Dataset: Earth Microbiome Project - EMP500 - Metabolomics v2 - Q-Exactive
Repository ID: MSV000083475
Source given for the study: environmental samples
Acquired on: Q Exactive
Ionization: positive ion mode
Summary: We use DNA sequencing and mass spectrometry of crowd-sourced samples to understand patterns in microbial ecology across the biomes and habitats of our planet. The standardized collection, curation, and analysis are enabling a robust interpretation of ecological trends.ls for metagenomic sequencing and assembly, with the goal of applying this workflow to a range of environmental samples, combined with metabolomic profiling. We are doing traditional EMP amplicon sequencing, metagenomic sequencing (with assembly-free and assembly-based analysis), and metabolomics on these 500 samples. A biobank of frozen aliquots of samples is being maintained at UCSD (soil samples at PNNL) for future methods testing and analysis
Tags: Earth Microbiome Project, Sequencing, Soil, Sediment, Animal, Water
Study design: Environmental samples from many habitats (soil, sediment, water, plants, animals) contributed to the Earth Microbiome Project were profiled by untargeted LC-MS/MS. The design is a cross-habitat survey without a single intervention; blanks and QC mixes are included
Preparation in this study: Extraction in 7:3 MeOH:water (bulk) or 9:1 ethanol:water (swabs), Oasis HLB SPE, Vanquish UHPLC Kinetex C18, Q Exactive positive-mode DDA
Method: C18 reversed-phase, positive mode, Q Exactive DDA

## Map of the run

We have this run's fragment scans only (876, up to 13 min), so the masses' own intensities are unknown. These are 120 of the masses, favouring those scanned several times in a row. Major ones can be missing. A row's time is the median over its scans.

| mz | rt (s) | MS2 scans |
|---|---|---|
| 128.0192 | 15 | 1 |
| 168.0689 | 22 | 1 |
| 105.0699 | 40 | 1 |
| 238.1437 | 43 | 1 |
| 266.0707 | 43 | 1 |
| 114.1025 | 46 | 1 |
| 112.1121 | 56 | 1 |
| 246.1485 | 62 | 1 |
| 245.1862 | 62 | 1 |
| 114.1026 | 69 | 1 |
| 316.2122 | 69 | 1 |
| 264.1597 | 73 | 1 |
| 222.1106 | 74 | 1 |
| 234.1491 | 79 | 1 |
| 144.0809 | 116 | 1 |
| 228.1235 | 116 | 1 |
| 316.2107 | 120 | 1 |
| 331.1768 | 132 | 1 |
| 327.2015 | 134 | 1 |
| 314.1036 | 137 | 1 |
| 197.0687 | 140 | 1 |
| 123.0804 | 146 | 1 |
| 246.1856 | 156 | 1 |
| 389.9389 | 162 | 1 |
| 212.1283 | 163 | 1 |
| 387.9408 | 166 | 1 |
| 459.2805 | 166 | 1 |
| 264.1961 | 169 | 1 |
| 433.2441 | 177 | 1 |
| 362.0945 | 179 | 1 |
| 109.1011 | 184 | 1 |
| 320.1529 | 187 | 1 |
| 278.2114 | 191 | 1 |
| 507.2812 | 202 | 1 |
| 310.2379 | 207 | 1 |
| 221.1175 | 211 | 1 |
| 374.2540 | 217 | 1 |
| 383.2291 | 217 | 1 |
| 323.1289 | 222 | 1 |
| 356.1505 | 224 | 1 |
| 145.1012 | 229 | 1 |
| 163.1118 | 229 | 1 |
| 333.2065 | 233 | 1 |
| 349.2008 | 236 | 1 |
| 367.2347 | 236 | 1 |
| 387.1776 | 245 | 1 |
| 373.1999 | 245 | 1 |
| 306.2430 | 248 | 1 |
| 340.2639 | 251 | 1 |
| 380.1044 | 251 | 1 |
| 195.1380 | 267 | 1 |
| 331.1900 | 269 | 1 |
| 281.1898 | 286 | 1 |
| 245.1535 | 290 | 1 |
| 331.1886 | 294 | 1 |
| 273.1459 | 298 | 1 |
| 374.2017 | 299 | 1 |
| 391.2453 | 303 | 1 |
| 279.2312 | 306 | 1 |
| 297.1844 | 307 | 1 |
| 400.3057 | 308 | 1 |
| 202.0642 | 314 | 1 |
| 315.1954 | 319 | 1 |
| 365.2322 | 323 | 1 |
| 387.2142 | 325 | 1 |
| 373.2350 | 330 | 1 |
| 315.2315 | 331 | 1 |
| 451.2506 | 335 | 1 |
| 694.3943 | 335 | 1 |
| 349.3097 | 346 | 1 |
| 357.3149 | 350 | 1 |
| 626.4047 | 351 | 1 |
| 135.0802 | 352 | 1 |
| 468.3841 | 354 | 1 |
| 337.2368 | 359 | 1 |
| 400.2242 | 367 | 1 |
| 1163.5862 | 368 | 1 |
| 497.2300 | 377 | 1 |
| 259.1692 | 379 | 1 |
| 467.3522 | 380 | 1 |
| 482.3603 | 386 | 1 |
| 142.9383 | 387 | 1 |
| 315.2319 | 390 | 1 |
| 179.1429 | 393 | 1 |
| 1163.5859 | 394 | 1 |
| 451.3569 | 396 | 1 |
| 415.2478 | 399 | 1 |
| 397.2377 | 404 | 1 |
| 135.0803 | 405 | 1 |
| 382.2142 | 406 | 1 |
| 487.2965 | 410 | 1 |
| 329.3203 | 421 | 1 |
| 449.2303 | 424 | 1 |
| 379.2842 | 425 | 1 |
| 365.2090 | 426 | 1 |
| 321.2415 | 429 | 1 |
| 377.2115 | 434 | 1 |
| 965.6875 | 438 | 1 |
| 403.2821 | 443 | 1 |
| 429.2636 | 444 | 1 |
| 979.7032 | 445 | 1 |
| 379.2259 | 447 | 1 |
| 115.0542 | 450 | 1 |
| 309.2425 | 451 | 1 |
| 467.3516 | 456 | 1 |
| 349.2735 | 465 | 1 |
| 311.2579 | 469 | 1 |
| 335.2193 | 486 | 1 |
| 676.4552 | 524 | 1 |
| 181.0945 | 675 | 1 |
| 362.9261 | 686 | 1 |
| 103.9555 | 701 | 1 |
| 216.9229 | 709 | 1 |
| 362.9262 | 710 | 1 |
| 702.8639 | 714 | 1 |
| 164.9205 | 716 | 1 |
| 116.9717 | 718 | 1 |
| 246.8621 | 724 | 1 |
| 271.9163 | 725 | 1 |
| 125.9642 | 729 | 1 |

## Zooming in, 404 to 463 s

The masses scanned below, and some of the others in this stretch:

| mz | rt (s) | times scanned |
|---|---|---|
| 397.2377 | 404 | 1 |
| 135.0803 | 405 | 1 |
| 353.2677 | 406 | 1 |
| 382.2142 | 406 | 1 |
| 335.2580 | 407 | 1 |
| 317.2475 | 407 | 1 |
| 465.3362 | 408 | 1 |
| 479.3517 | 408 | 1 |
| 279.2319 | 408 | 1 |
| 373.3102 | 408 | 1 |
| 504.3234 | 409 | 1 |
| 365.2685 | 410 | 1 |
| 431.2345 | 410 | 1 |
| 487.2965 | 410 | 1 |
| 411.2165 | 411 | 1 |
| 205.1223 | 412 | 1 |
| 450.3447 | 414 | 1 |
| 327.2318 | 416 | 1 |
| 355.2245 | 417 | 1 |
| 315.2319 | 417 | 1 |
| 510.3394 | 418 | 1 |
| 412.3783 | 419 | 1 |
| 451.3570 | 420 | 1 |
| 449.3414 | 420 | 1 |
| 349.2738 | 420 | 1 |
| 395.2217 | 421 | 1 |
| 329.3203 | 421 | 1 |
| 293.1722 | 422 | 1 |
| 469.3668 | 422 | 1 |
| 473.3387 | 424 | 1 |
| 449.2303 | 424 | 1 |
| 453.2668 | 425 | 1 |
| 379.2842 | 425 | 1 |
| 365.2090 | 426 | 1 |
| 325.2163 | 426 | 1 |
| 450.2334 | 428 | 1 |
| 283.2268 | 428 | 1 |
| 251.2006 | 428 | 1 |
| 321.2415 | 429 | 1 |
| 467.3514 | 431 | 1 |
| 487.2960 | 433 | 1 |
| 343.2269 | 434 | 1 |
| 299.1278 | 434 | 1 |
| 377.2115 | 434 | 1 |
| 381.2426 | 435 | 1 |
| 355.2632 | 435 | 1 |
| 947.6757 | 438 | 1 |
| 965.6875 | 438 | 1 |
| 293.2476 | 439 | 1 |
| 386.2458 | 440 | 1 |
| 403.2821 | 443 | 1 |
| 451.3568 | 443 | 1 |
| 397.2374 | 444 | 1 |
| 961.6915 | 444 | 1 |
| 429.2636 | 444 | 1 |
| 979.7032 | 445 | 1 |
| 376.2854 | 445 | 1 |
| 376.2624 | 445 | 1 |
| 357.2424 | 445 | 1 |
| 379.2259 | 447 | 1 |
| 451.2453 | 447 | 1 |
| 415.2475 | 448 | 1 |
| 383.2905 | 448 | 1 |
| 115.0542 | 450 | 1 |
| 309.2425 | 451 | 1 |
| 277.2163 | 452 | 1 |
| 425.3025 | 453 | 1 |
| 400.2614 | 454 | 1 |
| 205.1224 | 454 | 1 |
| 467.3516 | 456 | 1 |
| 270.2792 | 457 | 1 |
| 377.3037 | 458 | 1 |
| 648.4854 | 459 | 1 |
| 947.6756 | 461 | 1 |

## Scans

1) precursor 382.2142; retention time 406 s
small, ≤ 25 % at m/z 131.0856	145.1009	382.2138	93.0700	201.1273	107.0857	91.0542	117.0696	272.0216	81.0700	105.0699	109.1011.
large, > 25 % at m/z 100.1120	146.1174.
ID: Tentative composition C22H33KNO2+. This ion alone may not settle the call.
Annotated peaks: 382.2138: C22H33KNO2+ precursor; 201.1273: C14H17O+ (C8H16KNO lost); 146.1174: C7H16NO2+; 145.1009: C11H13+; 131.0856: C10H11+; 117.0696: C9H9+; 109.1011: C8H13+; 107.0857: C8H11+; 105.0699: C8H9+; 100.1120: C6H14N+; 93.0700: C7H9+; 91.0542: C7H7+; 81.0700: C6H9+

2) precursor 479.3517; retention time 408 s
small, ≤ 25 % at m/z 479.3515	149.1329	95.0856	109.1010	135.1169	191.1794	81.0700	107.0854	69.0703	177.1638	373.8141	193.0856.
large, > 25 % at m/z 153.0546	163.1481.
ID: Composition C32H47O3+; not identified further. Likely class: Prenol lipids.
Annotated peaks: 479.3515: C32H47O3+ precursor; 193.0856: C11H13O3+; 191.1794: C14H23+; 177.1638: C13H21+; 163.1481: C12H19+; 153.0546: C8H9O3+; 149.1329: C11H17+; 135.1169: C10H15+; 109.1010: C8H13+; 107.0854: C8H11+; 95.0856: C7H11+; 81.0700: C6H9+; 69.0703: C5H9+

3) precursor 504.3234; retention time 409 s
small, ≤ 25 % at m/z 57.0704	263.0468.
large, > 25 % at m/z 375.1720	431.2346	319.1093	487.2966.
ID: [M+NH4]+ of C29H43O4P; best candidate, uncertain: CC(C)(C)c1cc2c(c(C(C)(C)C)c1)OP(=O)(O)Oc1c(cc(C(C)(C)C)cc1C(C)(C)C)C2.
Ranked candidates for C29H43O4P [M+NH4]+: CC(C)(C)c1cc2c(c(C(C)(C)C)c1)OP(=O)(O)Oc1c(cc(C(C)(C)C)cc1C(C)(C)C)C2, p=63%; none of these, p=37%
Annotated peaks: 487.2966: C29H44O4P+ (NH3 lost); 431.2346: C25H36O4P+ (C4H11N lost); 375.1720: C21H28O4P+ (C8H19N lost); 319.1093: C17H20O4P+ (C12H27N lost); 263.0468: C13H12O4P+; 57.0704: C4H9+

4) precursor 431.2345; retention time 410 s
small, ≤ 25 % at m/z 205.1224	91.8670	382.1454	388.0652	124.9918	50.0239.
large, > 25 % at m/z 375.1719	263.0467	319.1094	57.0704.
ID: Likely formula C25H35O4P ([M+H]+, ion C25H36O4P+). Likely class: Organic phosphoric acids and derivatives.
Annotated peaks: 375.1719: C21H28O4P+ (C4H8 lost); 319.1094: C17H20O4P+ (C8H16 lost); 263.0467: C13H12O4P+ (C12H24 lost); 57.0704: C4H9+

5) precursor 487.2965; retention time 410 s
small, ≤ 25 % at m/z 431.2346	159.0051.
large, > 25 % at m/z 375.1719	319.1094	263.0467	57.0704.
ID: Elutes with scan 3, and together they fit one molecule, C29H43O4P, as [M+NH4]+ there and [M+H]+ here. [M+H]+ of C29H43O4P; best candidate, uncertain: CC(C)(C)c1cc2c(c(C(C)(C)C)c1)OP(=O)(O)Oc1c(cc(C(C)(C)C)cc1C(C)(C)C)C2. Likely class: Organic phosphoric acids and derivatives.
Ranked candidates for C29H43O4P [M+H]+: CC(C)(C)c1cc2c(c(C(C)(C)C)c1)OP(=O)(O)Oc1c(cc(C(C)(C)C)cc1C(C)(C)C)C2, p=54%; CC(C)(C)c1ccc2c(C(C)(C)C)c1Cc1c(C(C)(C)C)ccc(c1C(C)(C)C)OP(=O)(O)O2, p=4%; COP1(=O)Oc2c(cc(C(C)(C)C)cc2C(C)(C)C)-c2cc(C(C)(C)C)cc(C(C)(C)C)c2O1, p=4%; CC(C)(C)c1cc2c(c(C(C)(C)C)c1)Cc1c(cc(C(C)(C)C)cc1C(C)(C)C)OP(=O)(O)O2, p=4%; none of these, p=34%
Annotated peaks: 431.2346: C25H36O4P+ (C4H8 lost); 375.1719: C21H28O4P+ (C8H16 lost); 319.1094: C17H20O4P+ (C12H24 lost); 263.0467: C13H12O4P+; 57.0704: C4H9+

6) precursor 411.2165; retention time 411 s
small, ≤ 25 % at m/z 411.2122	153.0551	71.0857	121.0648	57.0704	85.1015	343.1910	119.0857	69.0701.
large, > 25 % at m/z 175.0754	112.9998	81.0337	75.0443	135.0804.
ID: Tentative composition C25H31O5+.
Ranked candidates for C25H30O5 [M+H]+: Ircinin 2, CC(=CCCC(C)C=C1OC(=O)C(C)=C1O)CCCc1coc(Cc2ccoc2)c1, p=19%; CC(=CC=CC(C)CC1OC(=O)C(C)=C1O)CCCc1coc(Cc2ccoc2)c1, p=11%; CC(=CCCC(C)C=C1OC(=O)C(C)C1=O)CCCc1coc(Cc2ccoc2)c1, p=5%; CC(=CCCc1coc(Cc2ccoc2)c1)CCCC(C)C=C1OC(=O)C(C)C1=O, p=4%; none of these, p=61%
Annotated peaks: 411.2122: C25H31O5+ precursor; 343.1910: C21H27O4+ (C4H4O lost); 175.0754: C11H11O2+; 153.0551: C8H9O3+; 135.0804: C9H11O+; 121.0648: C8H9O+; 119.0857: C9H11+; 85.1015: C6H13+; 81.0337: C5H5O+; 75.0443: C3H7O2+; 71.0857: C5H11+; 69.0701: C5H9+; 57.0704: C4H9+

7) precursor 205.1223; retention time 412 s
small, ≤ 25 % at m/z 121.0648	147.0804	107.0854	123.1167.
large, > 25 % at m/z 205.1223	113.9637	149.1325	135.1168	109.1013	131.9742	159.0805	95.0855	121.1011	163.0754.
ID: Tentative composition C13H17O2+.
Annotated peaks: 205.1223: C13H17O2+ precursor; 163.0754: C10H11O2+ (C3H6 lost); 159.0805: C11H11O+ (C2H6O lost); 149.1325: C11H17+ (C2O2 lost); 147.0804: C10H11O+ (C3H6O lost); 135.1168: C10H15+ (C3H2O2 lost); 123.1167: C9H15+ (C4H2O2 lost); 121.1011: C9H13+ (C4H4O2 lost); 121.0648: C8H9O+ (C5H8O lost); 109.1013: C8H13+ (C5H4O2 lost); 107.0854: C8H11+ (C5H6O2 lost); 95.0855: C7H11+ (C6H6O2 lost)

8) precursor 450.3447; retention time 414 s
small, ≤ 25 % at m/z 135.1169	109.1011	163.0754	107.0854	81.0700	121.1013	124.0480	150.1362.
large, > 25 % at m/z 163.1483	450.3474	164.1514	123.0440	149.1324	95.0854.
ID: By mass alone: 163.1483 C12H19+, 149.1324 C11H17+, 135.1169 C10H15+, 123.0440 C7H7O2+, 121.1013 C9H13+, 109.1011 C8H13+, 107.0854 C8H11+, 95.0854 C7H11+, 81.0700 C6H9+.

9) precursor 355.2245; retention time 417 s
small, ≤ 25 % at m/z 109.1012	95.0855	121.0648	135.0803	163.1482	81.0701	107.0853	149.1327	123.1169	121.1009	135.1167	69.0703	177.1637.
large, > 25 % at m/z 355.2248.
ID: Tentative composition C21H32NaO3+.
Ranked candidates for C21H32O3 [M+Na]+: Alfaxalone, CC(=O)C1CCC2C3CCC4CC(O)CCC4(C)C3C(=O)CC12C, p=7%; CC1(C)CCCC2(C)C1CCC(C)(O)C2Cc1cc(O)ccc1O, p=3%; none of these, p=90%
Annotated peaks: 355.2248: C21H32NaO3+ precursor; 177.1637: C13H21+ (C8H11NaO3 lost); 163.1482: C12H19+ (C9H13NaO3 lost); 149.1327: C11H17+; 135.1167: C10H15+; 135.0803: C9H11O+; 123.1169: C9H15+; 121.1009: C9H13+; 121.0648: C8H9O+; 109.1012: C8H13+; 107.0853: C8H11+; 95.0855: C7H11+; 81.0701: C6H9+; 69.0703: C5H9+

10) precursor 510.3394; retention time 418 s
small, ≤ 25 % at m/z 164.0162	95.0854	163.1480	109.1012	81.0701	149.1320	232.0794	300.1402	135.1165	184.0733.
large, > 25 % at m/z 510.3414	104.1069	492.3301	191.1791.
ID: Precursor loses H2O to 492.3301. Candidate ion formulas, none certain: C26H49NNaO7+, score 0.69; C32H48NO2S+, score 0.16. Top candidate: [M+Na]+ of C26H49NO7. Under C26H49NNaO7+: assigned ions: 492.3301 C26H47NNaO6+, 232.0794 C7H15NNaO6+, 191.1791 C14H23+, 164.0162 C2H7NNaO6+, 163.1480 C12H19+, 149.1320 C11H17+, 135.1165 C10H15+, 109.1012 C8H13+, 104.1069 C5H14NO+, 95.0854 C7H11+, 81.0701 C6H9+.

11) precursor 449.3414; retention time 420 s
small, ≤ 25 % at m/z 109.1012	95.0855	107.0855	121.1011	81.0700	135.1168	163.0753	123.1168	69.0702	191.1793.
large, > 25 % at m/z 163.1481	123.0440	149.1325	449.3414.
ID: Tentative composition C31H45O2+. Likely class: Prenol lipids.
Annotated peaks: 449.3414: C31H45O2+ precursor; 191.1793: C14H23+; 163.1481: C12H19+; 163.0753: C10H11O2+; 149.1325: C11H17+; 135.1168: C10H15+; 123.1168: C9H15+; 123.0440: C7H7O2+; 121.1011: C9H13+; 109.1012: C8H13+; 107.0855: C8H11+; 95.0855: C7H11+; 81.0700: C6H9+; 69.0702: C5H9+

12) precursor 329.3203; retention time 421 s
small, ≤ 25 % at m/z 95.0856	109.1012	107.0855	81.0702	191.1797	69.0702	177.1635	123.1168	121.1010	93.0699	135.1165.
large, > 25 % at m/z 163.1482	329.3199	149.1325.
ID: Composition C24H41+; not identified further.
Annotated peaks: 329.3199: C24H41+ precursor; 191.1797: C14H23+ (C10H18 lost); 177.1635: C13H21+ (C11H20 lost); 163.1482: C12H19+ (C12H22 lost); 149.1325: C11H17+ (C13H24 lost); 135.1165: C10H15+ (C14H26 lost); 123.1168: C9H15+; 121.1010: C9H13+; 109.1012: C8H13+; 107.0855: C8H11+; 95.0856: C7H11+; 93.0699: C7H9+; 81.0702: C6H9+; 69.0702: C5H9+

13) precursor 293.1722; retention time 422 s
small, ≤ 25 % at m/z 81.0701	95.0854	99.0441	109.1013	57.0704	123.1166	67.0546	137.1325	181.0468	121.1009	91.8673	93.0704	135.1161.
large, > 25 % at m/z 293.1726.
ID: Tentative composition C15H26NaO4+. A better scan would help confirm this.
Annotated peaks: 293.1726: C15H26NaO4+ precursor; 181.0468: C7H10NaO4+ (C8H16 lost); 137.1325: C10H17+ (C5H9NaO4 lost); 135.1161: C10H15+ (C5H11NaO4 lost); 123.1166: C9H15+ (C6H11NaO4 lost); 121.1009: C9H13+ (C6H13NaO4 lost); 109.1013: C8H13+ (C7H13NaO4 lost); 99.0441: C5H7O2+ (C10H19NaO2 lost); 95.0854: C7H11+ (C8H15NaO4 lost); 93.0704: C7H9+; 81.0701: C6H9+; 67.0546: C5H7+; 57.0704: C4H9+

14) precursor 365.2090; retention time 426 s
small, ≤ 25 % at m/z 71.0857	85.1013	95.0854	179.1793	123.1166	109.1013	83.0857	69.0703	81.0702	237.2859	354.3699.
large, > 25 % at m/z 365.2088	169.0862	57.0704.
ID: Composition C22H30NaO3+; not identified further. This ion alone may not settle the call.
Annotated peaks: 365.2088: C22H30NaO3+ precursor; 179.1793: C13H23+ (C9H7NaO3 lost); 169.0862: C9H13O3+ (C13H17Na lost); 123.1166: C9H15+; 109.1013: C8H13+; 95.0854: C7H11+; 85.1013: C6H13+; 83.0857: C6H11+; 81.0702: C6H9+; 71.0857: C5H11+; 69.0703: C5H9+; 57.0704: C4H9+

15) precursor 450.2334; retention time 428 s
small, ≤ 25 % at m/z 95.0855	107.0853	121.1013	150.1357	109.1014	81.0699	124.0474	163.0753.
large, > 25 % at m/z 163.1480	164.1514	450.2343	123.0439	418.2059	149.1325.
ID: By mass alone: 163.1480 C12H19+, 149.1325 C11H17+, 123.0439 C7H7O2+, 121.1013 C9H13+, 109.1014 C8H13+, 107.0853 C8H11+, 95.0855 C7H11+, 81.0699 C6H9+.

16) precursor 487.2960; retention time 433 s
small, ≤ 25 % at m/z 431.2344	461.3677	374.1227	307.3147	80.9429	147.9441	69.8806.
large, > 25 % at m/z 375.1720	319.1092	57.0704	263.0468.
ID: [M+H]+ of C29H43O4P; best candidate, uncertain: CC(C)(C)c1cc2c(c(C(C)(C)C)c1)OP(=O)(O)Oc1c(cc(C(C)(C)C)cc1C(C)(C)C)C2. Likely class: Organic phosphoric acids and derivatives.
Ranked candidates for C29H43O4P [M+H]+: CC(C)(C)c1cc2c(c(C(C)(C)C)c1)OP(=O)(O)Oc1c(cc(C(C)(C)C)cc1C(C)(C)C)C2, p=53%; CC(C)(C)c1ccc2c(C(C)(C)C)c1Cc1c(C(C)(C)C)ccc(c1C(C)(C)C)OP(=O)(O)O2, p=4%; COP1(=O)Oc2c(cc(C(C)(C)C)cc2C(C)(C)C)-c2cc(C(C)(C)C)cc(C(C)(C)C)c2O1, p=4%; CC(C)(C)c1cc2c(c(C(C)(C)C)c1)Cc1c(cc(C(C)(C)C)cc1C(C)(C)C)OP(=O)(O)O2, p=4%; none of these, p=35%
Annotated peaks: 431.2344: C25H36O4P+ (C4H8 lost); 375.1720: C21H28O4P+ (C8H16 lost); 319.1092: C17H20O4P+ (C12H24 lost); 263.0468: C13H12O4P+; 57.0704: C4H9+

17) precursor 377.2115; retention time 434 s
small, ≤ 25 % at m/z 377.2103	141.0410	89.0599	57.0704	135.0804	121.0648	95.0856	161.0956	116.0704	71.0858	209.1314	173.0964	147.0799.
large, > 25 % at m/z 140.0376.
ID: Composition C25H29O3+; not identified further. A better scan would help confirm this. Some main peaks are unassigned, so the spectrum may be mixed.

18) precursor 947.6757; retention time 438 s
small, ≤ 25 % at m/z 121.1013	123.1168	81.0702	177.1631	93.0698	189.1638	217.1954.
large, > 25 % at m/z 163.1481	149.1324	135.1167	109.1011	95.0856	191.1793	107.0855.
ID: By mass alone: 163.1481 C12H19+, 149.1324 C11H17+, 135.1167 C10H15+, 123.1168 C9H15+, 121.1013 C9H13+, 109.1011 C8H13+, 107.0855 C8H11+, 95.0856 C7H11+, 93.0698 C7H9+, 81.0702 C6H9+.

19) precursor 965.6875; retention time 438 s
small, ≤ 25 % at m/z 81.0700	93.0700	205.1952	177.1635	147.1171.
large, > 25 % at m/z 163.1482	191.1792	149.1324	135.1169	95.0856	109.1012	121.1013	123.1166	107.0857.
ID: By mass alone: 163.1482 C12H19+, 149.1324 C11H17+, 147.1171 C11H15+, 135.1169 C10H15+, 123.1166 C9H15+, 121.1013 C9H13+, 109.1012 C8H13+, 107.0857 C8H11+, 95.0856 C7H11+, 93.0700 C7H9+, 81.0700 C6H9+.

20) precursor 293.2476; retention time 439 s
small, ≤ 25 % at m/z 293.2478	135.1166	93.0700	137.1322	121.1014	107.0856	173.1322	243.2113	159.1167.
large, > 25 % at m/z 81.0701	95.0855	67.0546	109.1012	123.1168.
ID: Tentatively the lipid FA 18:3 methyl ester (C19H32O2, [M+H]+).
Annotated peaks: 293.2478: C19H33O2+ precursor; 243.2113: C18H27+; 159.1167: C12H15+; 137.1322: C10H17+ (C9H16O2 lost); 135.1166: C10H15+ (C9H18O2 lost); 123.1168: C9H15+ (C10H18O2 lost); 121.1014: C9H13+ (C10H20O2 lost); 109.1012: C8H13+ (C11H20O2 lost); 107.0856: C8H11+ (C11H22O2 lost); 95.0855: C7H11+ (C12H22O2 lost); 93.0700: C7H9+; 81.0701: C6H9+; 67.0546: C5H7+

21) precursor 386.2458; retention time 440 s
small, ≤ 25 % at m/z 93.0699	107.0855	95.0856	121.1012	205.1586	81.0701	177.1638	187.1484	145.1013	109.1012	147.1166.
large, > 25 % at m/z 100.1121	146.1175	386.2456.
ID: Tentative composition C25H33NNaO+. This ion alone may not settle the call.
Annotated peaks: 386.2456: C25H33NNaO+ precursor; 205.1586: C14H21O+ (C11H12NNa lost); 187.1484: C14H19+ (C11H14NNaO lost); 177.1638: C13H21+; 147.1166: C11H15+; 145.1013: C11H13+; 121.1012: C9H13+; 109.1012: C8H13+; 107.0855: C8H11+; 100.1121: C6H14N+; 95.0856: C7H11+; 93.0699: C7H9+; 81.0701: C6H9+

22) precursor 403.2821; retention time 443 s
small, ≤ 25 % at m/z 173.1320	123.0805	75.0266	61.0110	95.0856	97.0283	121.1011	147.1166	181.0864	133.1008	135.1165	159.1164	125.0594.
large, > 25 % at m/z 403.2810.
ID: By mass alone: 173.1320 C13H17+, 159.1164 C12H15+, 147.1166 C11H15+, 135.1165 C10H15+, 133.1008 C10H13+, 125.0594 C7H9O2+, 123.0805 C8H11O+, 121.1011 C9H13+, 97.0283 C5H5O2+, 95.0856 C7H11+.

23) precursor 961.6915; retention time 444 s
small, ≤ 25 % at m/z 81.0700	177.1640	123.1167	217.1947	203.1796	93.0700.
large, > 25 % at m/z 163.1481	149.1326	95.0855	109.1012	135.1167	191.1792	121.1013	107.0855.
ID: By mass alone: 163.1481 C12H19+, 149.1326 C11H17+, 135.1167 C10H15+, 123.1167 C9H15+, 121.1013 C9H13+, 109.1012 C8H13+, 107.0855 C8H11+, 95.0855 C7H11+, 93.0700 C7H9+, 81.0700 C6H9+.

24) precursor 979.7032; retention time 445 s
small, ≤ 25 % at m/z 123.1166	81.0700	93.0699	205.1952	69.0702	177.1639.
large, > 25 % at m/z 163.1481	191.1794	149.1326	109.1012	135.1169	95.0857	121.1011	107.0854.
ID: By mass alone: 163.1481 C12H19+, 149.1326 C11H17+, 135.1169 C10H15+, 123.1166 C9H15+, 121.1011 C9H13+, 109.1012 C8H13+, 107.0854 C8H11+, 95.0857 C7H11+, 93.0699 C7H9+, 81.0700 C6H9+, 69.0702 C5H9+.

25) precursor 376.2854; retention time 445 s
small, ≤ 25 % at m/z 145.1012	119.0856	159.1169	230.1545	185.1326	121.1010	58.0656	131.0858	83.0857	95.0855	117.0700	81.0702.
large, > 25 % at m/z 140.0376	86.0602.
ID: Tentative composition C23H38NO3+. A better scan would help confirm this. Some main peaks are unassigned, so the spectrum may be mixed.

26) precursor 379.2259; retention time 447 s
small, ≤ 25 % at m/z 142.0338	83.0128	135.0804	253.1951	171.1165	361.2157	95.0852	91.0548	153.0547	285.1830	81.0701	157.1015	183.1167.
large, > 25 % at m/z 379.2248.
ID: Tentative composition C25H31O3+. May be an in-source fragment.
Annotated peaks: 379.2248: C25H31O3+ precursor; 361.2157: C25H29O2+ (H2O lost); 253.1951: C19H25+ (C6H6O3 lost); 183.1167: C14H15+ (C11H16O3 lost); 171.1165: C13H15+; 157.1015: C12H13+; 153.0547: C8H9O3+; 135.0804: C9H11O+; 95.0852: C7H11+; 91.0548: C7H7+; 83.0128: C4H3O2+; 81.0701: C6H9+

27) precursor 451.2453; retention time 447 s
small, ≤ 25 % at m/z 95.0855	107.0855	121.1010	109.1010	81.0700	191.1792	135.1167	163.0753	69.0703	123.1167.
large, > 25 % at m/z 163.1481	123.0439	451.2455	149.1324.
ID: Tentative composition C26H36NaO5+. This ion alone may not settle the call.
Annotated peaks: 451.2455: C26H36NaO5+ precursor; 191.1792: C14H23+; 163.1481: C12H19+; 163.0753: C10H11O2+; 149.1324: C11H17+; 135.1167: C10H15+; 123.1167: C9H15+; 123.0439: C7H7O2+; 121.1010: C9H13+; 109.1010: C8H13+; 107.0855: C8H11+; 95.0855: C7H11+; 81.0700: C6H9+; 69.0703: C5H9+

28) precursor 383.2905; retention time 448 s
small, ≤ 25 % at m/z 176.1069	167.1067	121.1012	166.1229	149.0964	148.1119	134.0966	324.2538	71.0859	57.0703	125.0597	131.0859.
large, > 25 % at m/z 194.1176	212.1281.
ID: Likely formula C21H35NO4 ([M+NH4]+, ion C21H39N2O4+).
Annotated peaks: 324.2538: C19H34NO3+ (C2H5NO lost); 212.1281: C11H18NO3+ (C10H21NO lost); 194.1176: C11H16NO2+ (C10H23NO2 lost); 176.1069: C11H14NO+; 167.1067: C10H15O2+; 166.1229: C10H16NO+; 149.0964: C10H13O+; 148.1119: C10H14N+; 134.0966: C9H12N+; 131.0859: C10H11+; 125.0597: C7H9O2+; 121.1012: C9H13+; 71.0859: C5H11+; 57.0703: C4H9+

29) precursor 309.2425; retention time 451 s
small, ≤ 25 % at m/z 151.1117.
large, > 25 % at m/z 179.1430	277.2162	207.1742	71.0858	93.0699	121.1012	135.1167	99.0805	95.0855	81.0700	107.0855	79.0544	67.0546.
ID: Tentatively the lipid FA 18:3;O methyl ester (C19H32O3, [M+H]+).
Annotated peaks: 277.2162: C18H29O2+ (CH4O lost); 207.1742: C14H23O+ (C5H10O2 lost); 179.1430: C12H19O+ (C7H14O2 lost); 151.1117: C10H15O+ (C9H18O2 lost); 135.1167: C10H15+ (C9H18O3 lost); 121.1012: C9H13+ (C10H20O3 lost); 107.0855: C8H11+; 99.0805: C6H11O+; 95.0855: C7H11+; 93.0699: C7H9+; 81.0700: C6H9+; 79.0544: C6H7+; 71.0858: C5H11+; 67.0546: C5H7+

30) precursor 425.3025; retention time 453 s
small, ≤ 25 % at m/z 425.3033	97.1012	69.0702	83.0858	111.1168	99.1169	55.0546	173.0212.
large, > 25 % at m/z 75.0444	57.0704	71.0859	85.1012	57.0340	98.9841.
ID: Tentatively the lipid LPA O-18:0 (C21H45O6P, [M+H]+).
Annotated peaks: 425.3033: C21H46O6P+ precursor; 173.0212: C3H10O6P+; 111.1168: C8H15+; 99.1169: C7H15+; 98.9841: H4O4P+; 97.1012: C7H13+; 85.1012: C6H13+; 83.0858: C6H11+; 75.0444: C3H7O2+; 71.0859: C5H11+; 69.0702: C5H9+; 57.0704: C4H9+; 57.0340: C3H5O+; 55.0546: C4H7+

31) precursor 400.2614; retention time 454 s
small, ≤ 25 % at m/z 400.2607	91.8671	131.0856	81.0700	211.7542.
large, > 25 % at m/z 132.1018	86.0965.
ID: Tentative composition C26H35NNaO+. This ion alone may not settle the call.

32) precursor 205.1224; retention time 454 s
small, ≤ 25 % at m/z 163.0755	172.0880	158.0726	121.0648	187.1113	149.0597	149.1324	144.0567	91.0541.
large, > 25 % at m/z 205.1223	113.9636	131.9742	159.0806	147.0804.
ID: Composition C13H17O2+; not identified further.
Annotated peaks: 205.1223: C13H17O2+ precursor; 187.1113: C13H15O+ (H2O lost); 172.0880: C12H12O+•; 163.0755: C10H11O2+ (C3H6 lost); 159.0806: C11H11O+ (C2H6O lost); 158.0726: C11H10O+•; 149.1324: C11H17+ (C2O2 lost); 149.0597: C9H9O2+ (C4H8 lost); 147.0804: C10H11O+ (C3H6O lost); 144.0567: C10H8O+•; 121.0648: C8H9O+ (C5H8O lost); 91.0541: C7H7+ (C6H10O2 lost)

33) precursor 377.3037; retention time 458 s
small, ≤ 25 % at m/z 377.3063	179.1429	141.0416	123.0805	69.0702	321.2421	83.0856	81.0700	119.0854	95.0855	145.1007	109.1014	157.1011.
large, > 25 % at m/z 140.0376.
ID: Tentative composition C24H41O3+. A better scan would help confirm this. Some main peaks are unassigned, so the spectrum may be mixed.

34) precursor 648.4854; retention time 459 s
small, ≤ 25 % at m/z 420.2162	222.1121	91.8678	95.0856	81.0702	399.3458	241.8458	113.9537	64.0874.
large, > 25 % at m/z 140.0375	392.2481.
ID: By mass alone: 95.0856 C7H11+, 81.0702 C6H9+.

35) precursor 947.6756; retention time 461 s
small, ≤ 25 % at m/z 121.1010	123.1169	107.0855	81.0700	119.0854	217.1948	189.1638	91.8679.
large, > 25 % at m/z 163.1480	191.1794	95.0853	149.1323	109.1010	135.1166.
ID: By mass alone: 163.1480 C12H19+, 149.1323 C11H17+, 135.1166 C10H15+, 123.1169 C9H15+, 121.1010 C9H13+, 119.0854 C9H11+, 109.1010 C8H13+, 107.0855 C8H11+, 95.0853 C7H11+, 81.0700 C6H9+.

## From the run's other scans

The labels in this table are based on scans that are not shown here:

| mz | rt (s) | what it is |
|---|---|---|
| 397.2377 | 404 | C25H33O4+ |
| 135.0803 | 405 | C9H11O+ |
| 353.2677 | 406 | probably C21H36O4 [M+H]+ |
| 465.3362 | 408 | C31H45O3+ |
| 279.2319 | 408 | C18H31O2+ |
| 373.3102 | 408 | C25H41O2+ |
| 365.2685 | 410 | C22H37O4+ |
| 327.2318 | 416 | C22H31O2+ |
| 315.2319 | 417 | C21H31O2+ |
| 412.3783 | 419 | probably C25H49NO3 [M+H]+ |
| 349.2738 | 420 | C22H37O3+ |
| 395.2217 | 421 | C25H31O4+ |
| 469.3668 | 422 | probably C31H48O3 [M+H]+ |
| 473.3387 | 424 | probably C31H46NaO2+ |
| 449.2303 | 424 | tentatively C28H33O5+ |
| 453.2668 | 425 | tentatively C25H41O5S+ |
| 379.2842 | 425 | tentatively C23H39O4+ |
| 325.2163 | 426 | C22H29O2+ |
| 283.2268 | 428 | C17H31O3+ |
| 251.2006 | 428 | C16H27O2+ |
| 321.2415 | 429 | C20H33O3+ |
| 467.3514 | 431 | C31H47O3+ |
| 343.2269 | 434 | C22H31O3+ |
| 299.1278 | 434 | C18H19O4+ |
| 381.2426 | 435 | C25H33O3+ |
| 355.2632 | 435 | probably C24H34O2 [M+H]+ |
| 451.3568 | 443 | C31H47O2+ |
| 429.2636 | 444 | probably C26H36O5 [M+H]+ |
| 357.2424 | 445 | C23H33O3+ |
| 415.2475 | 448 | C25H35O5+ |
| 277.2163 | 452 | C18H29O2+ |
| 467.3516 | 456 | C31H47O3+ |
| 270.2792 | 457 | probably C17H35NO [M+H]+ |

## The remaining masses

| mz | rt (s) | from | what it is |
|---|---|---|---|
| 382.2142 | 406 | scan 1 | tentatively C22H33KNO2+ |
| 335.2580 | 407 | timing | probably [M+H-H2O]+ of the molecule that gives 353.2677 (C21H36O4) |
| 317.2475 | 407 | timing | probably [M+H-2H2O]+ of the molecule that gives 353.2677 (C21H36O4) |
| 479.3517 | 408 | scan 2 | C32H47O3+ |
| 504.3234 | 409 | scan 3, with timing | probably [M+NH4]+ of the molecule that gives 487.2965 (C29H43O4P), usually a lab contaminant |
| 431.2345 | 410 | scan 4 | probably C25H35O4P [M+H]+ |
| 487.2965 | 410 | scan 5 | tentatively CC(C)(C)c1cc2c(c(C(C)(C)C)c1)OP(=O)(O)Oc1c(cc(C(C)(C)C)cc1C(C)(C)C)C2, C29H43O4P [M+H]+, usually a lab contaminant |
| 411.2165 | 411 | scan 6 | tentatively C25H31O5+ |
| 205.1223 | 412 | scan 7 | tentatively C13H17O2+ |
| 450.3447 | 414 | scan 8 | not assigned |
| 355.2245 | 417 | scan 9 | tentatively C21H32NaO3+ |
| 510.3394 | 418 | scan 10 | not assigned |
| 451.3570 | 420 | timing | probably [M+H-H2O]+ of the molecule that gives 469.3668 (C31H48O3) |
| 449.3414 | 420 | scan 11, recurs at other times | tentatively C31H45O2+ (perhaps background, or a peak's tail) |
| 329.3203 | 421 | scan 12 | C24H41+ |
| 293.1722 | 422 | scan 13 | tentatively C15H26NaO4+ |
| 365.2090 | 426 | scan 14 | probably C22H30NaO3+ |
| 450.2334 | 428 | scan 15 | not assigned |
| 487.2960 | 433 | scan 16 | tentatively CC(C)(C)c1cc2c(c(C(C)(C)C)c1)OP(=O)(O)Oc1c(cc(C(C)(C)C)cc1C(C)(C)C)C2, C29H43O4P [M+H]+, usually a lab contaminant |
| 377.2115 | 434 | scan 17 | probably C25H29O3+ (the spectrum may be mixed) |
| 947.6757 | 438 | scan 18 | not assigned |
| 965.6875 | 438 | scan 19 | not assigned |
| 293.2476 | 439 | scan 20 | tentatively FA 18:3 methyl ester, C19H32O2 [M+H]+ |
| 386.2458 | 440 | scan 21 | tentatively C25H33NNaO+ |
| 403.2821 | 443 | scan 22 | not assigned |
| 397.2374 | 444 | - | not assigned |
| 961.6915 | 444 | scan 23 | not assigned |
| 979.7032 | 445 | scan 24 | not assigned |
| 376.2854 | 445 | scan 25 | tentatively C23H38NO3+ (the spectrum may be mixed) |
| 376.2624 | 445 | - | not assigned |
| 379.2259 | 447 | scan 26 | tentatively C25H31O3+ |
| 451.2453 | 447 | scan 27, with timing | probably [M+Na]+ of the molecule that gives 429.2636 (C26H36O5) |
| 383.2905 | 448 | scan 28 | probably C21H35NO4 [M+NH4]+ |
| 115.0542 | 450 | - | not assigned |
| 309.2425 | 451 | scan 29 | tentatively FA 18:3;O methyl ester, C19H32O3 [M+H]+ |
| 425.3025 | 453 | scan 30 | tentatively LPA O-18:0, C21H45O6P [M+H]+ |
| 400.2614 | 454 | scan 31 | tentatively C26H35NNaO+ |
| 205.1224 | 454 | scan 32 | C13H17O2+ |
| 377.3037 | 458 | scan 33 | tentatively C24H41O3+ (the spectrum may be mixed) |
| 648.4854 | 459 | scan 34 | not assigned |
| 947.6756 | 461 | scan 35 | not assigned |

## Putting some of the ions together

- At 406 s, 3 masses probably come from one molecule, C21H36O4: 353.2677 [M+H]+, 335.2580 [M+H-H2O]+ and 317.2475 [M+H-2H2O]+.
- At 410 s, 2 masses probably come from one molecule, tentatively CC(C)(C)c1cc2c(c(C(C)(C)C)c1)OP(=O)(O)Oc1c(cc(C(C)(C)C)cc1C(C)(C)C)C2 (C29H43O4P), usually a lab contaminant: 487.2965 [M+H]+ and 504.3234 [M+NH4]+.
- At 422 s, 2 masses probably come from one molecule, C31H48O3: 469.3668 [M+H]+ and 451.3570 [M+H-H2O]+.
- At 444 s, 2 masses probably come from one molecule, C26H36O5: 429.2636 [M+H]+ and 451.2453 [M+Na]+.